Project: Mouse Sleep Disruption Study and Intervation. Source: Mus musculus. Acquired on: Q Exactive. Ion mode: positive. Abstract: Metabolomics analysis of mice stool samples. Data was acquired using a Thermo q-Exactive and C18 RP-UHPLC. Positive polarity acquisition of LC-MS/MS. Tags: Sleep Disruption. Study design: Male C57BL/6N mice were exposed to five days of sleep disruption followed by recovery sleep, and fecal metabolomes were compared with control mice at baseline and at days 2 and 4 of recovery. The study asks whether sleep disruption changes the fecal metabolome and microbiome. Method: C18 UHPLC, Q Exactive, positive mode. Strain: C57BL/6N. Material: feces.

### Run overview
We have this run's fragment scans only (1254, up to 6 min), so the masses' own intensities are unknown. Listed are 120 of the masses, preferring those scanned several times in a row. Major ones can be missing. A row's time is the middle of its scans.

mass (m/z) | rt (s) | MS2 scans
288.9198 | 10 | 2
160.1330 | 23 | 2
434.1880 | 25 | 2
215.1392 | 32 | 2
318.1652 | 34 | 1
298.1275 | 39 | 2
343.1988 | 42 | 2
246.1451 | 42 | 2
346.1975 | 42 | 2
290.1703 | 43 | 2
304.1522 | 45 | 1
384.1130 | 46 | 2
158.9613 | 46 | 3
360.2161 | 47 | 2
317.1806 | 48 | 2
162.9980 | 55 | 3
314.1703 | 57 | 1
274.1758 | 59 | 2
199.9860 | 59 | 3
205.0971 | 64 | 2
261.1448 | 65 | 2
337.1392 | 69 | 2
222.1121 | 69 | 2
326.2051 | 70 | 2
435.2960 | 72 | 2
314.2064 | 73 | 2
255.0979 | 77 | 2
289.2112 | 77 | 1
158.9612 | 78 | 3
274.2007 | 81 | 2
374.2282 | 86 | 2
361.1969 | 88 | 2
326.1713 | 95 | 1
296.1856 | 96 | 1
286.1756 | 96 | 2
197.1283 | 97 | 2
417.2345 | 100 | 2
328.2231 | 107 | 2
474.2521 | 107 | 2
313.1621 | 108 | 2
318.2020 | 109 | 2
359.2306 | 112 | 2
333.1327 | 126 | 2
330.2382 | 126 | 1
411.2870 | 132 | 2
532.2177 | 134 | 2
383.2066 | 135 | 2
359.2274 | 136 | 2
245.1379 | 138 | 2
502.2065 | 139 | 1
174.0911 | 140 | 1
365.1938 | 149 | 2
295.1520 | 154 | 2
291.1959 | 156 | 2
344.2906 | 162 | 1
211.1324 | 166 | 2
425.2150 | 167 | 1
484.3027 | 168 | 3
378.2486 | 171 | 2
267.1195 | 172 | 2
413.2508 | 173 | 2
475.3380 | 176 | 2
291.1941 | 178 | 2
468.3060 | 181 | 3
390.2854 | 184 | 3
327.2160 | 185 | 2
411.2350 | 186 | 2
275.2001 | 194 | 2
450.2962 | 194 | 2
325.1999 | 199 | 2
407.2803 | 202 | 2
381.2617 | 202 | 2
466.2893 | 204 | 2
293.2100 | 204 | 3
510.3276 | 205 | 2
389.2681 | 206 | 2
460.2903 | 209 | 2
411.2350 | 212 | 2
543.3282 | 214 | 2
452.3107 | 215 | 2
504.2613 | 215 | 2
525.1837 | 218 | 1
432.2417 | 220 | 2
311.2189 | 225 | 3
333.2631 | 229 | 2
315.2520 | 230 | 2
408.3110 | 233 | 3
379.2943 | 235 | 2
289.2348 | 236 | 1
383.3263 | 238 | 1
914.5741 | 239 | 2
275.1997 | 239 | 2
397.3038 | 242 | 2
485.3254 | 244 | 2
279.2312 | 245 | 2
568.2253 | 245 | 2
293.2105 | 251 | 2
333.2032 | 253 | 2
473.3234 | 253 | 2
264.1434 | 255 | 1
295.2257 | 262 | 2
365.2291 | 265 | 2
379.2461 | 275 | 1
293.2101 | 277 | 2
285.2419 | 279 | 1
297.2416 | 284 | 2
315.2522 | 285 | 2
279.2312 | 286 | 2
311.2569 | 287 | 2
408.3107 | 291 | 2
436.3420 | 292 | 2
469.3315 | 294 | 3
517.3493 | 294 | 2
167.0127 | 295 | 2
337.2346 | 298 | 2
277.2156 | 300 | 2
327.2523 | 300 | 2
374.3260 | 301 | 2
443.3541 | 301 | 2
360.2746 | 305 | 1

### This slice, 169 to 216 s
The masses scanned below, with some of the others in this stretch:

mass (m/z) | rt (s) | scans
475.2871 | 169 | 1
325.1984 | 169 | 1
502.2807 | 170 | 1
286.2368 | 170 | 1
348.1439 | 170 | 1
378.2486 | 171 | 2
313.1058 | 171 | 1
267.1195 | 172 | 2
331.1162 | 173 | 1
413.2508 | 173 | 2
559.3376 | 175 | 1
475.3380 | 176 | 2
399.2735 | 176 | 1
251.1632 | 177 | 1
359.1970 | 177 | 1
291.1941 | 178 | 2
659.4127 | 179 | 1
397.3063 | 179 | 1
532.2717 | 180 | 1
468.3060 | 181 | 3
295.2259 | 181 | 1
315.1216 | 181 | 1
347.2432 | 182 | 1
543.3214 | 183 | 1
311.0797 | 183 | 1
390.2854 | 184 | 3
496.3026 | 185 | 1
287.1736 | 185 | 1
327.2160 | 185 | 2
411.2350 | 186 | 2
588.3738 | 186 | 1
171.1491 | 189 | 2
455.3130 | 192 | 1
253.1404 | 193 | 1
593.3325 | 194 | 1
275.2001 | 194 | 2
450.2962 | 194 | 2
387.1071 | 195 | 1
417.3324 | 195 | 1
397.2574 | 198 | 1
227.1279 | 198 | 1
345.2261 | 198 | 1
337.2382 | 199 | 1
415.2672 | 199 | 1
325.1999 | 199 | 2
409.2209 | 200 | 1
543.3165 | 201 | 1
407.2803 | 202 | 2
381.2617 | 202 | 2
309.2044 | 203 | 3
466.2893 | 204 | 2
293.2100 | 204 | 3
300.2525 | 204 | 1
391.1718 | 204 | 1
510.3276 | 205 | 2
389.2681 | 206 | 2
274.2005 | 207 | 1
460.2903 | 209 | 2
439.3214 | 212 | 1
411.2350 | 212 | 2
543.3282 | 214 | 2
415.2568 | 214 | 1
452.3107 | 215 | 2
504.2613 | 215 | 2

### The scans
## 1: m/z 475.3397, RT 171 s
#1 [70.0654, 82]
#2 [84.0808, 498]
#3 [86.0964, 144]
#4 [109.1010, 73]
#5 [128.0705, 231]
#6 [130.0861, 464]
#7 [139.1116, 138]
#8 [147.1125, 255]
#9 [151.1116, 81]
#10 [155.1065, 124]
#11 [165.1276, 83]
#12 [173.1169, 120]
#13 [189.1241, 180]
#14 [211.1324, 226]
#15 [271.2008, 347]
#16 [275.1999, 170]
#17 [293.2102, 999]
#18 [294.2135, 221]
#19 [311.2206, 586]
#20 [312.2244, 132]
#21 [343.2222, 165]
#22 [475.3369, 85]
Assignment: Best ion formula, uncertain: C24H47N2O7+.
Peak formulas, by exact mass: 70.0654 C4H8N+; 84.0808 C5H10N+; 86.0964 C5H12N+; 109.1010 C8H13+; 128.0705 C6H10NO2+; 130.0861 C6H12NO2+; 139.1116 C9H15O+; 147.1125 C6H15N2O2+; 151.1116 C10H15O+; 155.1065 C9H15O2+; 165.1276 C11H17O+; 173.1169 C9H17O3+; 189.1241 C8H17N2O3+; 211.1324 C12H19O3+; 271.2008 C14H27N2O3+; 311.2206 C18H31O4+ (loss of C6H16N2O3); 343.2222 C17H31N2O5+ (loss of C7H16O2); 475.3369 C24H47N2O7+ (precursor)

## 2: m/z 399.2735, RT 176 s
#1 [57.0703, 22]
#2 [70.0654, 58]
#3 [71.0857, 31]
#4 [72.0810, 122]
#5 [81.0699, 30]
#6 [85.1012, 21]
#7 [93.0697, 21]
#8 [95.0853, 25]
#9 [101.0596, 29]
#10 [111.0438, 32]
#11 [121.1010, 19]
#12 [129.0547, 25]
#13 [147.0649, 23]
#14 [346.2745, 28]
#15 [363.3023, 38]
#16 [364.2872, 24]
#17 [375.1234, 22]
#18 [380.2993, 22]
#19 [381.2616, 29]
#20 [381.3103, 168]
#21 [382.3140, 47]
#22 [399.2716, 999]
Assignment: Precursor loses H2O to 381.2616. Fragments with one fitting formula: 95.0853 C7H11+, 93.0697 C7H9+, 85.1012 C6H13+, 81.0699 C6H9+, 72.0810 C4H10N+, 71.0857 C5H11+, 70.0654 C4H8N+, 57.0703 C4H9+. Commonly read as 70.0654 (proline immonium), though other structures fit.

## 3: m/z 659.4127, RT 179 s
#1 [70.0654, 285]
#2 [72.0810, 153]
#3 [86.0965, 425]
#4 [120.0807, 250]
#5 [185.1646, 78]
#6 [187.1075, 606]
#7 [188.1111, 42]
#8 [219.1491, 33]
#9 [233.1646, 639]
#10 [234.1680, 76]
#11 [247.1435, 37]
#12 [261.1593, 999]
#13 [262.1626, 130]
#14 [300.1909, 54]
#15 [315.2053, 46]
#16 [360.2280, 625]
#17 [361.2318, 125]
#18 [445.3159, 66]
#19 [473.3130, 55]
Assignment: Ion C34H55N6O7+, likely [M+H]+ of C34H54N6O7; structure open. Likely class: Polypeptides.
Peak formulas, by exact mass: 70.0654 C4H8N+; 72.0810 C4H10N+; 86.0965 C5H12N+; 120.0807 C8H10N+; 185.1646 C10H21N2O+; 187.1075 C8H15N2O3+; 233.1646 C14H21N2O+; 261.1593 C15H21N2O2+; 300.1909 C14H26N3O4+; 315.2053 C19H27N2O2+; 360.2280 C20H30N3O3+

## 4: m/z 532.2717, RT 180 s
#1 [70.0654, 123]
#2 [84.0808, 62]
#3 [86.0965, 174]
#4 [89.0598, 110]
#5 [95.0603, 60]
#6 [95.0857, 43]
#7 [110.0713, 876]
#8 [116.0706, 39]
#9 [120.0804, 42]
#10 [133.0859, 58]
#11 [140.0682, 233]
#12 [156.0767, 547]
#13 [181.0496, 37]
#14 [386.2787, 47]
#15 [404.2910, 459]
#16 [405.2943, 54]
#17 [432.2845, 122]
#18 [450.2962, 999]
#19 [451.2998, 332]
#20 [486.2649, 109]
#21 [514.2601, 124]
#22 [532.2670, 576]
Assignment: Precursor loses H2O to 514.2601, CH2O2 to 486.2649. Fragments with one fitting formula: 95.0603 C5H7N2+, 89.0598 C4H9O2+, 86.0965 C5H12N+, 84.0808 C5H10N+, 70.0654 C4H8N+. Commonly read as 86.0965 (leucine or isoleucine immonium), though other structures fit.

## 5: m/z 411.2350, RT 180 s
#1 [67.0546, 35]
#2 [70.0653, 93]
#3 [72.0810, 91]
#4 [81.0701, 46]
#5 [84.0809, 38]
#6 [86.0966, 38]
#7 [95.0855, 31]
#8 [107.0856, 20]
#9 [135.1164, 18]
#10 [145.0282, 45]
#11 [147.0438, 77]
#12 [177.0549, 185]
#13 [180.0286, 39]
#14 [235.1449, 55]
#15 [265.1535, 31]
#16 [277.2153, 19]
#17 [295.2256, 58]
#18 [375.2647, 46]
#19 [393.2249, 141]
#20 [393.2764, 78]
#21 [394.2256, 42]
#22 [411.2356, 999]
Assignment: Precursor loses H2O to 393.2249. Fragments with one fitting formula: 135.1164 C10H15+, 107.0856 C8H11+, 95.0855 C7H11+, 86.0966 C5H12N+, 84.0809 C5H10N+, 81.0701 C6H9+, 72.0810 C4H10N+, 70.0653 C4H8N+, 67.0546 C5H7+. Commonly read as 86.0966 (leucine or isoleucine immonium), 84.0809 (lysine or pipecolate immonium), 70.0653 (proline immonium), though other structures fit.

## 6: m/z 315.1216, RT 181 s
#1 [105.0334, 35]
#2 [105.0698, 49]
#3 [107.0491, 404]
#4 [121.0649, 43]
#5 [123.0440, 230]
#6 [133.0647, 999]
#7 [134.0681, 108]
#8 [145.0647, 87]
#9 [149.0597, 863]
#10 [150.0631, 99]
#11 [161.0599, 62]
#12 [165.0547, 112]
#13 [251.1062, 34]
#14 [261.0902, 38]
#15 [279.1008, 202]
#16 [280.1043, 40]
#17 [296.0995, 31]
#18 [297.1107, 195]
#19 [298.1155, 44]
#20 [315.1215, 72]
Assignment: The ion is C18H19O5+. Likely class: Furanoid lignans.
Peak formulas, by exact mass: 105.0698 C8H9+; 107.0491 C7H7O+; 121.0649 C8H9O+ (loss of C10H10O4); 123.0440 C7H7O2+ (loss of C11H12O3); 133.0647 C9H9O+ (loss of C9H10O4); 145.0647 C10H9O+ (loss of C8H10O4); 149.0597 C9H9O2+ (loss of C9H10O3); 161.0599 C10H9O2+ (loss of C8H10O3); 165.0547 C9H9O3+ (loss of C9H10O2); 279.1008 C18H15O3+ (loss of 2 H2O); 297.1107 C18H17O4+ (loss of H2O); 315.1215 C18H19O5+ (precursor)

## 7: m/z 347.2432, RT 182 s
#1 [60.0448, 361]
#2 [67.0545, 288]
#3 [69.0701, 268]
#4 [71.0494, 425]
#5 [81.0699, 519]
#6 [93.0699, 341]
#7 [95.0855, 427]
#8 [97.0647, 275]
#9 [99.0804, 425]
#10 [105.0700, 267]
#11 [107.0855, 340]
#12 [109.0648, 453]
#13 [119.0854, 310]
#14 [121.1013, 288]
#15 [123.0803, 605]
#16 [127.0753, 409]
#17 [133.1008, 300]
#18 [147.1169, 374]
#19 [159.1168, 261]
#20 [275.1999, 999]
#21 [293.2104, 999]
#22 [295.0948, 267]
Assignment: Ion C18H35O6+, likely [M+H]+ of C18H34O6; structure open. Likely class: Fatty Acyls.
Peak formulas, by exact mass: 67.0545 C5H7+; 69.0701 C5H9+; 71.0494 C4H7O+; 81.0699 C6H9+; 93.0699 C7H9+; 95.0855 C7H11+; 97.0647 C6H9O+; 99.0804 C6H11O+; 105.0700 C8H9+; 107.0855 C8H11+; 109.0648 C7H9O+; 119.0854 C9H11+; 123.0803 C8H11O+; 127.0753 C7H11O2+; 133.1008 C10H13+; 147.1169 C11H15+; 159.1168 C12H15+; 275.1999 C18H27O2+; 293.2104 C18H29O3+ (loss of 3 H2O)

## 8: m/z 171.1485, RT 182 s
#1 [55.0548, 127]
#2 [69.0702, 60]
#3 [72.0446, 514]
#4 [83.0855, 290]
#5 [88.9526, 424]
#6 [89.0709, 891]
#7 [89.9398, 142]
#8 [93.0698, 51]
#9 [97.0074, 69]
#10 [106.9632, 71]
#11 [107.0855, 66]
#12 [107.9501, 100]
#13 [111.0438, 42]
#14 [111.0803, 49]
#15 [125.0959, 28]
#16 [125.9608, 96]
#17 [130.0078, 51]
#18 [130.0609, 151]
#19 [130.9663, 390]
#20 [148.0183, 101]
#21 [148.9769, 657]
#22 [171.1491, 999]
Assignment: The ion is C9H19N2O+.

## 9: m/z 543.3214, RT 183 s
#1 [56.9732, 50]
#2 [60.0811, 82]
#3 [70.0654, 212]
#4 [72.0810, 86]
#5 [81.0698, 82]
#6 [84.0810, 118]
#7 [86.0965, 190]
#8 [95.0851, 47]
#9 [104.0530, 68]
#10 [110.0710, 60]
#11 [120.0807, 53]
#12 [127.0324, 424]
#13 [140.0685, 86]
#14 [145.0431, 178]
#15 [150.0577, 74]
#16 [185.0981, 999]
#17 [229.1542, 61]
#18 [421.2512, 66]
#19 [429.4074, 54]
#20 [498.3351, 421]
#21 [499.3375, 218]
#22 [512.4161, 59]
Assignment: Fragments with one fitting formula: 120.0807 C8H10N+, 86.0965 C5H12N+, 84.0810 C5H10N+, 81.0698 C6H9+, 72.0810 C4H10N+, 70.0654 C4H8N+, 60.0811 C3H10N+. Commonly read as 86.0965 (leucine or isoleucine immonium), 70.0654 (proline immonium), though other structures fit.

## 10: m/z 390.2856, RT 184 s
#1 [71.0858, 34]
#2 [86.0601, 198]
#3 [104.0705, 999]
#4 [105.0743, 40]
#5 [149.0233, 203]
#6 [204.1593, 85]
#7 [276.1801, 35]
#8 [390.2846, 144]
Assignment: Fragments with one fitting formula: 104.0705 C4H10NO2+, 86.0601 C4H8NO+. Candidate ion formulas, none certain: C20H40NO6+, score 0.41.

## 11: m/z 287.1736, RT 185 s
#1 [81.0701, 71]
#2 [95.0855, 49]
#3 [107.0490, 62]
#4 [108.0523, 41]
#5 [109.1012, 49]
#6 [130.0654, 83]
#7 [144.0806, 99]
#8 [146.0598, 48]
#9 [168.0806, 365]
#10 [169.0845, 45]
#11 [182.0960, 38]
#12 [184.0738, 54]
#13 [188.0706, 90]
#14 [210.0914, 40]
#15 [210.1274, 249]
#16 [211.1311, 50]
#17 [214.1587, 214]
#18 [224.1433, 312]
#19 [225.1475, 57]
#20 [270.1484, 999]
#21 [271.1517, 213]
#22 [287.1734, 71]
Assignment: The ion is C17H23N2O2+.
Peak formulas, by exact mass: 81.0701 C6H9+; 95.0855 C7H11+ (loss of C10H12N2O2); 107.0490 C7H7O+ (loss of C10H16N2O); 109.1012 C8H13+ (loss of C9H10N2O2); 130.0654 C9H8N+ (loss of C8H15NO2); 144.0806 C10H10N+ (loss of C7H13NO2); 146.0598 C9H8NO+ (loss of C8H15NO); 168.0806 C12H10N+ (loss of C5H13NO2); 188.0706 C11H10NO2+ (loss of C6H13N); 210.1274 C15H16N+ (loss of C2H7NO2); 214.1587 C15H20N+ (loss of C2H3NO2); 224.1433 C16H18N+ (loss of CH5NO2); 270.1484 C17H20NO2+ (loss of NH3); 287.1734 C17H23N2O2+ (precursor)
Candidates for C17H22N2O2 [M+H]+, with the chance of each: CCCCCC1NC(C(=O)O)Cc2c1[nH]c1ccccc21, p=10%; something else, p=90%

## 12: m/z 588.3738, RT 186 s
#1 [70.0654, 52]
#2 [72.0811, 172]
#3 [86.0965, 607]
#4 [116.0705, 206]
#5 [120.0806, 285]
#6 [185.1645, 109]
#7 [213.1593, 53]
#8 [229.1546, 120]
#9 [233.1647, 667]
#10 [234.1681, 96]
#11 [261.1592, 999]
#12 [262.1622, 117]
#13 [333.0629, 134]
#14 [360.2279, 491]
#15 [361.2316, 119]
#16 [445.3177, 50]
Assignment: Ion C31H50N5O6+, likely [M+H]+ of C31H49N5O6; structure open.
Peak formulas, by exact mass: 70.0654 C4H8N+; 72.0811 C4H10N+; 86.0965 C5H12N+; 116.0705 C5H10NO2+; 120.0806 C8H10N+; 185.1645 C10H21N2O+; 213.1593 C11H21N2O2+; 229.1546 C11H21N2O3+; 233.1647 C14H21N2O+; 261.1592 C15H21N2O2+; 360.2279 C20H30N3O3+

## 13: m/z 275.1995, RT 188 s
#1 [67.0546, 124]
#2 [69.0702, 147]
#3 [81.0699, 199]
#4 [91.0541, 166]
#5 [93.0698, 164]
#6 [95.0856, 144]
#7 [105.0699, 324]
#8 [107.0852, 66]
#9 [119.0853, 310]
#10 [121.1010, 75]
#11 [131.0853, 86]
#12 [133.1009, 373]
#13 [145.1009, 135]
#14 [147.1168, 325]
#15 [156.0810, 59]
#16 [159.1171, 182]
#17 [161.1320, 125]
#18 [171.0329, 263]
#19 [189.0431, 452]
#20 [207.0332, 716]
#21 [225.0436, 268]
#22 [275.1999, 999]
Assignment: The ion is C18H27O2+. This scan alone may not settle the call.
Peak formulas, by exact mass: 67.0546 C5H7+; 69.0702 C5H9+; 81.0699 C6H9+ (loss of C12H18O2); 91.0541 C7H7+ (loss of C11H20O2); 93.0698 C7H9+ (loss of C11H18O2); 95.0856 C7H11+ (loss of C11H16O2); 105.0699 C8H9+ (loss of C10H18O2); 107.0852 C8H11+ (loss of C10H16O2); 119.0853 C9H11+ (loss of C9H16O2); 131.0853 C10H11+ (loss of C8H16O2); 133.1009 C10H13+ (loss of C8H14O2); 145.1009 C11H13+ (loss of C7H14O2); 147.1168 C11H15+ (loss of C7H12O2); 159.1171 C12H15+ (loss of C6H12O2); 161.1320 C12H17+ (loss of C6H10O2); 275.1999 C18H27O2+ (precursor)

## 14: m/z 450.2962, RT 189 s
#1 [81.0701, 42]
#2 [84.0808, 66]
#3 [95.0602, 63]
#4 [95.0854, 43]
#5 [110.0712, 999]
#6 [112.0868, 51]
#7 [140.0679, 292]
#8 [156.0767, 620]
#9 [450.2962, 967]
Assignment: The ion is C24H40N3O5+. Likely class: Carboxylic acids and derivatives. This scan alone may not settle the call.
Peak formulas, by exact mass: 81.0701 C6H9+; 84.0808 C5H10N+; 95.0602 C5H7N2+; 95.0854 C7H11+; 110.0712 C5H8N3+; 112.0868 C5H10N3+; 156.0767 C6H10N3O2+; 450.2962 C24H40N3O5+ (precursor)

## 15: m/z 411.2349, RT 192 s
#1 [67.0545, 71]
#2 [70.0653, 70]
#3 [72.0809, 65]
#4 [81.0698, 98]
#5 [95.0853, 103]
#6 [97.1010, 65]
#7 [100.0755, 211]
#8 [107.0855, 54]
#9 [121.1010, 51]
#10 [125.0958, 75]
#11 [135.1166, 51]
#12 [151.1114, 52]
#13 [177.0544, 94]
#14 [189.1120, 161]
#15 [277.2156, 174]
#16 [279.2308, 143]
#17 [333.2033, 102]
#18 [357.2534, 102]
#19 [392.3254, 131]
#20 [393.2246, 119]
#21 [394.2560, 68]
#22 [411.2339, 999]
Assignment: Precursor loses H2O to 393.2246. Fragments with one fitting formula: 135.1166 C10H15+, 107.0855 C8H11+, 97.1010 C7H13+, 95.0853 C7H11+, 81.0698 C6H9+, 72.0809 C4H10N+, 70.0653 C4H8N+, 67.0545 C5H7+. Commonly read as 70.0653 (proline immonium), though other structures fit.

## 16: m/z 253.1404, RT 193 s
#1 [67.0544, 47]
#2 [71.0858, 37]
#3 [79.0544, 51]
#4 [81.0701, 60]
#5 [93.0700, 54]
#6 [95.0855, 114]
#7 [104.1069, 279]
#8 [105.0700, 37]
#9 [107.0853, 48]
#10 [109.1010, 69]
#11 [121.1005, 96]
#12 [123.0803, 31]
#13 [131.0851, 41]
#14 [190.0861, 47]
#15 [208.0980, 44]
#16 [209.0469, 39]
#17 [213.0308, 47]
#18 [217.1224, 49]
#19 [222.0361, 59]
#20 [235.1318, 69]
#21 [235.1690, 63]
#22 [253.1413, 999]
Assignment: Best ion formula, uncertain: C12H22NaO4+. This spectrum alone may not be enough to confirm it.
Peak formulas, by exact mass: 67.0544 C5H7+ (loss of C7H15NaO4); 71.0858 C5H11+ (loss of C7H11NaO4); 79.0544 C6H7+; 81.0701 C6H9+ (loss of C6H13NaO4); 93.0700 C7H9+; 95.0855 C7H11+ (loss of C5H11NaO4); 105.0700 C8H9+; 107.0853 C8H11+; 109.1010 C8H13+ (loss of C4H9NaO4); 123.0803 C8H11O+; 131.0851 C10H11+; 235.1318 C12H20NaO3+ (loss of H2O); 253.1413 C12H22NaO4+ (precursor)

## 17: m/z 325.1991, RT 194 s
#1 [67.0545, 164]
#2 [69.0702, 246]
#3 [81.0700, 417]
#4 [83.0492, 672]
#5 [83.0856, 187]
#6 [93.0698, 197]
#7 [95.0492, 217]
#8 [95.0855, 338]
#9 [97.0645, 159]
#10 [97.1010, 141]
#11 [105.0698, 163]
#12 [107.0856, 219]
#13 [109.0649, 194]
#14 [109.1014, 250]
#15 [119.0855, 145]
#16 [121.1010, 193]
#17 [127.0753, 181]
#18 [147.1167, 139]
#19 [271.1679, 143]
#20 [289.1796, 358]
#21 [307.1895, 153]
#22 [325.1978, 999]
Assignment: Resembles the [M+H-H2O]+ spectrum of FA 18:3;O2 (m/z 293.2111); the precursor differs by +O2. Ion formula C18H29O5+. The scaffold is a hypothesis.
Peak formulas, by exact mass: 67.0545 C5H7+; 69.0702 C5H9+; 81.0700 C6H9+; 83.0492 C5H7O+; 83.0856 C6H11+; 93.0698 C7H9+; 95.0492 C6H7O+; 95.0855 C7H11+; 97.0645 C6H9O+; 97.1010 C7H13+; 105.0698 C8H9+; 107.0856 C8H11+; 109.0649 C7H9O+; 109.1014 C8H13+; 119.0855 C9H11+; 127.0753 C7H11O2+ (loss of C11H18O3); 147.1167 C11H15+ (loss of C7H14O5); 307.1895 C18H27O4+ (loss of H2O); 325.1978 C18H29O5+ (precursor)

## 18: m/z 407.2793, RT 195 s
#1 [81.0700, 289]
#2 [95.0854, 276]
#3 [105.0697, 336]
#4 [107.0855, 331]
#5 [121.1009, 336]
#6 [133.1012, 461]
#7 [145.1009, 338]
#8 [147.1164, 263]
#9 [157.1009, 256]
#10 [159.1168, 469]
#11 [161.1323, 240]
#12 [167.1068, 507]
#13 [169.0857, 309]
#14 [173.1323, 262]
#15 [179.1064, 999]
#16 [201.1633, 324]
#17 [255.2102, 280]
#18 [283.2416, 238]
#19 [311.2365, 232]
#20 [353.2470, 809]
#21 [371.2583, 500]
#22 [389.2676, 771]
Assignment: The ion is C24H39O5+. Likely class: Steroids and steroid derivatives.
Peak formulas, by exact mass: 81.0700 C6H9+; 95.0854 C7H11+; 105.0697 C8H9+; 107.0855 C8H11+; 133.1012 C10H13+; 145.1009 C11H13+; 147.1164 C11H15+; 157.1009 C12H13+; 159.1168 C12H15+; 161.1323 C12H17+; 167.1068 C10H15O2+; 169.0857 C9H13O3+; 173.1323 C13H17+; 179.1064 C11H15O2+; 201.1633 C15H21+; 255.2102 C19H27+ (loss of C5H12O5); 283.2416 C21H31+ (loss of C3H8O5); 311.2365 C22H31O+; 353.2470 C24H33O2+ (loss of 3 H2O); 371.2583 C24H35O3+ (loss of 2 H2O); 389.2676 C24H37O4+ (loss of H2O)

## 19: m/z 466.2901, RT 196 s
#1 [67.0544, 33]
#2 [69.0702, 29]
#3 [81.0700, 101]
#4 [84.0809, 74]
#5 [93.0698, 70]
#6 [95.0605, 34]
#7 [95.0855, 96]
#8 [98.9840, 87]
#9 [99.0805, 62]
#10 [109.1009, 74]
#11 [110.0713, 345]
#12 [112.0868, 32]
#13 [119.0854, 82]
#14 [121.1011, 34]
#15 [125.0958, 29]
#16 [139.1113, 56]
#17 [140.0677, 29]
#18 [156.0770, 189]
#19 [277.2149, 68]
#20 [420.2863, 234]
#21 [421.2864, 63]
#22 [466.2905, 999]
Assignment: Best ion formula, uncertain: C24H40N3O6+.
Peak formulas, by exact mass: 67.0544 C5H7+; 69.0702 C5H9+; 81.0700 C6H9+; 84.0809 C5H10N+; 93.0698 C7H9+; 95.0605 C5H7N2+; 95.0855 C7H11+; 99.0805 C6H11O+; 109.1009 C8H13+; 110.0713 C5H8N3+; 112.0868 C5H10N3+; 119.0854 C9H11+; 125.0958 C8H13O+; 139.1113 C9H15O+; 156.0770 C6H10N3O2+; 277.2149 C18H29O2+ (loss of C6H11N3O4); 420.2863 C23H38N3O4+ (loss of CH2O2); 466.2905 C24H40N3O6+ (precursor)

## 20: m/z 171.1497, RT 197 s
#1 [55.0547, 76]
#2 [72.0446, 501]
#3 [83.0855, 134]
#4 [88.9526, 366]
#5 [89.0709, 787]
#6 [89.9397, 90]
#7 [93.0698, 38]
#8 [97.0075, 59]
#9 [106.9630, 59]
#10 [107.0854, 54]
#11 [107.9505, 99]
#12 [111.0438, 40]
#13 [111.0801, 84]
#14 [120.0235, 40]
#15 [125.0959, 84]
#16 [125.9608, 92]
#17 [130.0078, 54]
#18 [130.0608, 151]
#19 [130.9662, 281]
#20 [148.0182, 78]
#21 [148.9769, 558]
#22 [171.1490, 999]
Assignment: Likely 3-Cyclohexyl-1,1-dimethylurea, CN(C)C(=O)NC1CCCCC1 (C9H18N2O, [M+H]+).

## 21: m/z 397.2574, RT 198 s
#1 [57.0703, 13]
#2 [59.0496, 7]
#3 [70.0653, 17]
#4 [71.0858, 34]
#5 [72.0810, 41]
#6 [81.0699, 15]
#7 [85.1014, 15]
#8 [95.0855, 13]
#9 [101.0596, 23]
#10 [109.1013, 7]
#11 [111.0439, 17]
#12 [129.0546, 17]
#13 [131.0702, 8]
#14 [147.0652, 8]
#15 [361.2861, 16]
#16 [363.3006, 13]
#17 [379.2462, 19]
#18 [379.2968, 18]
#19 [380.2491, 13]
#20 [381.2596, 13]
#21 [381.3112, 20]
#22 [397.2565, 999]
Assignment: Precursor loses H2O to 379.2462. Fragments with one fitting formula: 109.1013 C8H13+, 95.0855 C7H11+, 85.1014 C6H13+, 81.0699 C6H9+, 72.0810 C4H10N+, 71.0858 C5H11+, 70.0653 C4H8N+, 59.0496 C3H7O+, 57.0703 C4H9+. Commonly read as 70.0653 (proline immonium), though other structures fit.

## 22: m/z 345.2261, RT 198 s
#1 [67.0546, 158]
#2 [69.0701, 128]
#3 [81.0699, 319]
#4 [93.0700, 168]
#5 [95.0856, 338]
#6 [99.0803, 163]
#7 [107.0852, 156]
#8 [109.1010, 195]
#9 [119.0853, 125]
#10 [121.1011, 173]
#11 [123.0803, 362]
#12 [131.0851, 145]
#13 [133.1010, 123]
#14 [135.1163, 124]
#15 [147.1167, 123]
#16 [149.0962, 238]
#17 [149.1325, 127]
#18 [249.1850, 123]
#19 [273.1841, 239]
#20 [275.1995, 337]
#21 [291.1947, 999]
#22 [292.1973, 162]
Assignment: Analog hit: FA 18:2;O3 | [M+H-H2O]+ | delta +34.0055 | +H2O2. Ion formula C18H33O6+. Treat the relationship as a lead only.
Peak formulas, by exact mass: 67.0546 C5H7+; 69.0701 C5H9+; 81.0699 C6H9+; 93.0700 C7H9+; 95.0856 C7H11+; 107.0852 C8H11+; 109.1010 C8H13+; 119.0853 C9H11+; 123.0803 C8H11O+; 131.0851 C10H11+; 133.1010 C10H13+; 135.1163 C10H15+; 147.1167 C11H15+; 149.0962 C10H13O+; 149.1325 C11H17+ (loss of C7H16O6); 273.1841 C18H25O2+; 291.1947 C18H27O3+ (loss of 3 H2O)

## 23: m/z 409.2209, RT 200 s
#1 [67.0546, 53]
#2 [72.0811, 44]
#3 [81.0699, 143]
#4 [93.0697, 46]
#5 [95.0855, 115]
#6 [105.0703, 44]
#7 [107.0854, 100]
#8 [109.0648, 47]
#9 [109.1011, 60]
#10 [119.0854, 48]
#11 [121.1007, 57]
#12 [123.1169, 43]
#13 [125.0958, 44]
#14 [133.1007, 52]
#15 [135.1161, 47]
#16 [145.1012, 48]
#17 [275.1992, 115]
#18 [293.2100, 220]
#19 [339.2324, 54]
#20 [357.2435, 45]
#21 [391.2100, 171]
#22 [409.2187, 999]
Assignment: Formula C22H32O7 ([M+H]+), rings plus double bonds: 7. No structure assigned.
Peak formulas, by exact mass: 67.0546 C5H7+; 81.0699 C6H9+; 93.0697 C7H9+; 95.0855 C7H11+; 105.0703 C8H9+; 107.0854 C8H11+; 109.0648 C7H9O+; 109.1011 C8H13+; 119.0854 C9H11+; 123.1169 C9H15+; 125.0958 C8H13O+; 133.1007 C10H13+; 135.1161 C10H15+; 145.1012 C11H13+; 275.1992 C18H27O2+ (loss of C4H6O5); 293.2100 C18H29O3+ (loss of C4H4O4); 391.2100 C22H31O6+ (loss of H2O); 409.2187 C22H33O7+ (precursor)

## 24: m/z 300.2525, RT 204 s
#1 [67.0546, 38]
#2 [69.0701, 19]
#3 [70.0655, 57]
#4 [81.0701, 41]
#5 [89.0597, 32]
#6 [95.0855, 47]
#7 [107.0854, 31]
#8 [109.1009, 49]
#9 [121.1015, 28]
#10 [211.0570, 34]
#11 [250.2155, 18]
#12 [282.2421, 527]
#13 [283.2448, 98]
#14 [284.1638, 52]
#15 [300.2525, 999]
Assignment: Ion C17H34NO3+, likely [M+H]+ of C17H33NO3; structure open.
Peak formulas, by exact mass: 67.0546 C5H7+; 70.0655 C4H8N+; 81.0701 C6H9+; 95.0855 C7H11+; 107.0854 C8H11+; 109.1009 C8H13+ (loss of C9H21NO3); 282.2421 C17H32NO2+ (loss of H2O); 300.2525 C17H34NO3+ (precursor)

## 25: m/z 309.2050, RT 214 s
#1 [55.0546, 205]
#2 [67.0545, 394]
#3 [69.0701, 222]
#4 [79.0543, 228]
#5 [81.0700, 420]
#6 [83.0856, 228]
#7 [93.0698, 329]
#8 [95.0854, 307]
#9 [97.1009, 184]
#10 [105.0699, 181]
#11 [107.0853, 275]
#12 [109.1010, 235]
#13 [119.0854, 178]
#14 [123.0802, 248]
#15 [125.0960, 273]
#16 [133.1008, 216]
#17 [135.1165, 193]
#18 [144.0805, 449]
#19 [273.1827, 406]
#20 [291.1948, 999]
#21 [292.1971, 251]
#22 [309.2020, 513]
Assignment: Precursor loses H2O to 291.1948, 2 H2O to 273.1827. Fragments with one fitting formula: 144.0805 C10H10N+, 135.1165 C10H15+, 133.1008 C10H13+, 119.0854 C9H11+, 109.1010 C8H13+, 107.0853 C8H11+, 105.0699 C8H9+, 97.1009 C7H13+, 95.0854 C7H11+, 93.0698 C7H9+, 83.0856 C6H11+, 81.0700 C6H9+, 79.0543 C6H7+, 69.0701 C5H9+, 67.0545 C5H7+, 55.0546 C4H7+.

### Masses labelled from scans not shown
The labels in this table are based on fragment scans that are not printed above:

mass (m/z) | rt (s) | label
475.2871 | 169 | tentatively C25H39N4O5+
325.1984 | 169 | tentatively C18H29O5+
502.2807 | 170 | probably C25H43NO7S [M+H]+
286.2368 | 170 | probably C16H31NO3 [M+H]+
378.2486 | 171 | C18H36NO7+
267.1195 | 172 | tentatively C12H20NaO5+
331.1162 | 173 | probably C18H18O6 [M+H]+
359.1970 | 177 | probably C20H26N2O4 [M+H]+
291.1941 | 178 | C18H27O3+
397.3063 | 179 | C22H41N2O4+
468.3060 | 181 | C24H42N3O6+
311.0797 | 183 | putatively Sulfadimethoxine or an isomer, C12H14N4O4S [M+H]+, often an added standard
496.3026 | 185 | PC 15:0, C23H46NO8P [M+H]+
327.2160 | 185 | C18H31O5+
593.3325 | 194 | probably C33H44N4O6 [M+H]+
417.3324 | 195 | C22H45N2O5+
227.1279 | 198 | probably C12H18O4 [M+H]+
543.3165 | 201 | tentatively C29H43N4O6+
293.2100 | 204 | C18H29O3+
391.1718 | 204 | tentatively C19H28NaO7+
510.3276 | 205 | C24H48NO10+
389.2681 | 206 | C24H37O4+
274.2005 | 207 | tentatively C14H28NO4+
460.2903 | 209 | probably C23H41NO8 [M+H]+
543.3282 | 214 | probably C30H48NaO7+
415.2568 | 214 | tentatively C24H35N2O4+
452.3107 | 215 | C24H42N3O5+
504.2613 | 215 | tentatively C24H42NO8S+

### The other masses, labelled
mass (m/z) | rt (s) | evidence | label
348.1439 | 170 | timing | probably [M+NH4]+ of the molecule that gives 331.1162 (C18H18O6)
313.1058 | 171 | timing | probably [M+H-H2O]+ of the molecule that gives 331.1162 (C18H18O6)
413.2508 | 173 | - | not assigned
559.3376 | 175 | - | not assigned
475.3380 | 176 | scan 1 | tentatively C24H47N2O7+
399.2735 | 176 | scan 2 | not assigned
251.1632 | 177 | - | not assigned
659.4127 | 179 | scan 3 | probably C34H54N6O7 [M+H]+
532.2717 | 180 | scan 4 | not assigned
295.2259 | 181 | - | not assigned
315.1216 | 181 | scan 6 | C18H19O5+
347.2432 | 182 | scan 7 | probably C18H34O6 [M+H]+
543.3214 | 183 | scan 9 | not assigned
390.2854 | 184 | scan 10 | not assigned
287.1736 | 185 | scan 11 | C17H23N2O2+
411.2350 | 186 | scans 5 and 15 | not assigned
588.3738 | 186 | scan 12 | probably C31H49N5O6 [M+H]+
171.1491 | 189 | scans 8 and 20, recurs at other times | likely 3-Cyclohexyl-1,1-dimethylurea, C9H18N2O [M+H]+ (perhaps background, or a peak's tail)
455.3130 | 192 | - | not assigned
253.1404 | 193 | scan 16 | tentatively C12H22NaO4+
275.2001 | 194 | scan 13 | probably C18H27O2+
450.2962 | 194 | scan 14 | probably C24H40N3O5+
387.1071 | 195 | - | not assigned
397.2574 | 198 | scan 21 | not assigned
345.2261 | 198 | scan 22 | C18H33O6+
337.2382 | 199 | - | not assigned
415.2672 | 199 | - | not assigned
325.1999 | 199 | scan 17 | C18H29O5+
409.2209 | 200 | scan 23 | probably C22H32O7 [M+H]+
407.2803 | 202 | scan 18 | C24H39O5+
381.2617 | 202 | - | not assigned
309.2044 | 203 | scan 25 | not assigned
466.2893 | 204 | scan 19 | tentatively C24H40N3O6+
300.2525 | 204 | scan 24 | probably C17H33NO3 [M+H]+
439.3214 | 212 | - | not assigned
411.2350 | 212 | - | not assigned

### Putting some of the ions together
- At 173 s, 3 masses probably come from one molecule, C18H18O6: 331.1162 [M+H]+, 348.1439 [M+NH4]+ and 313.1058 [M+H-H2O]+.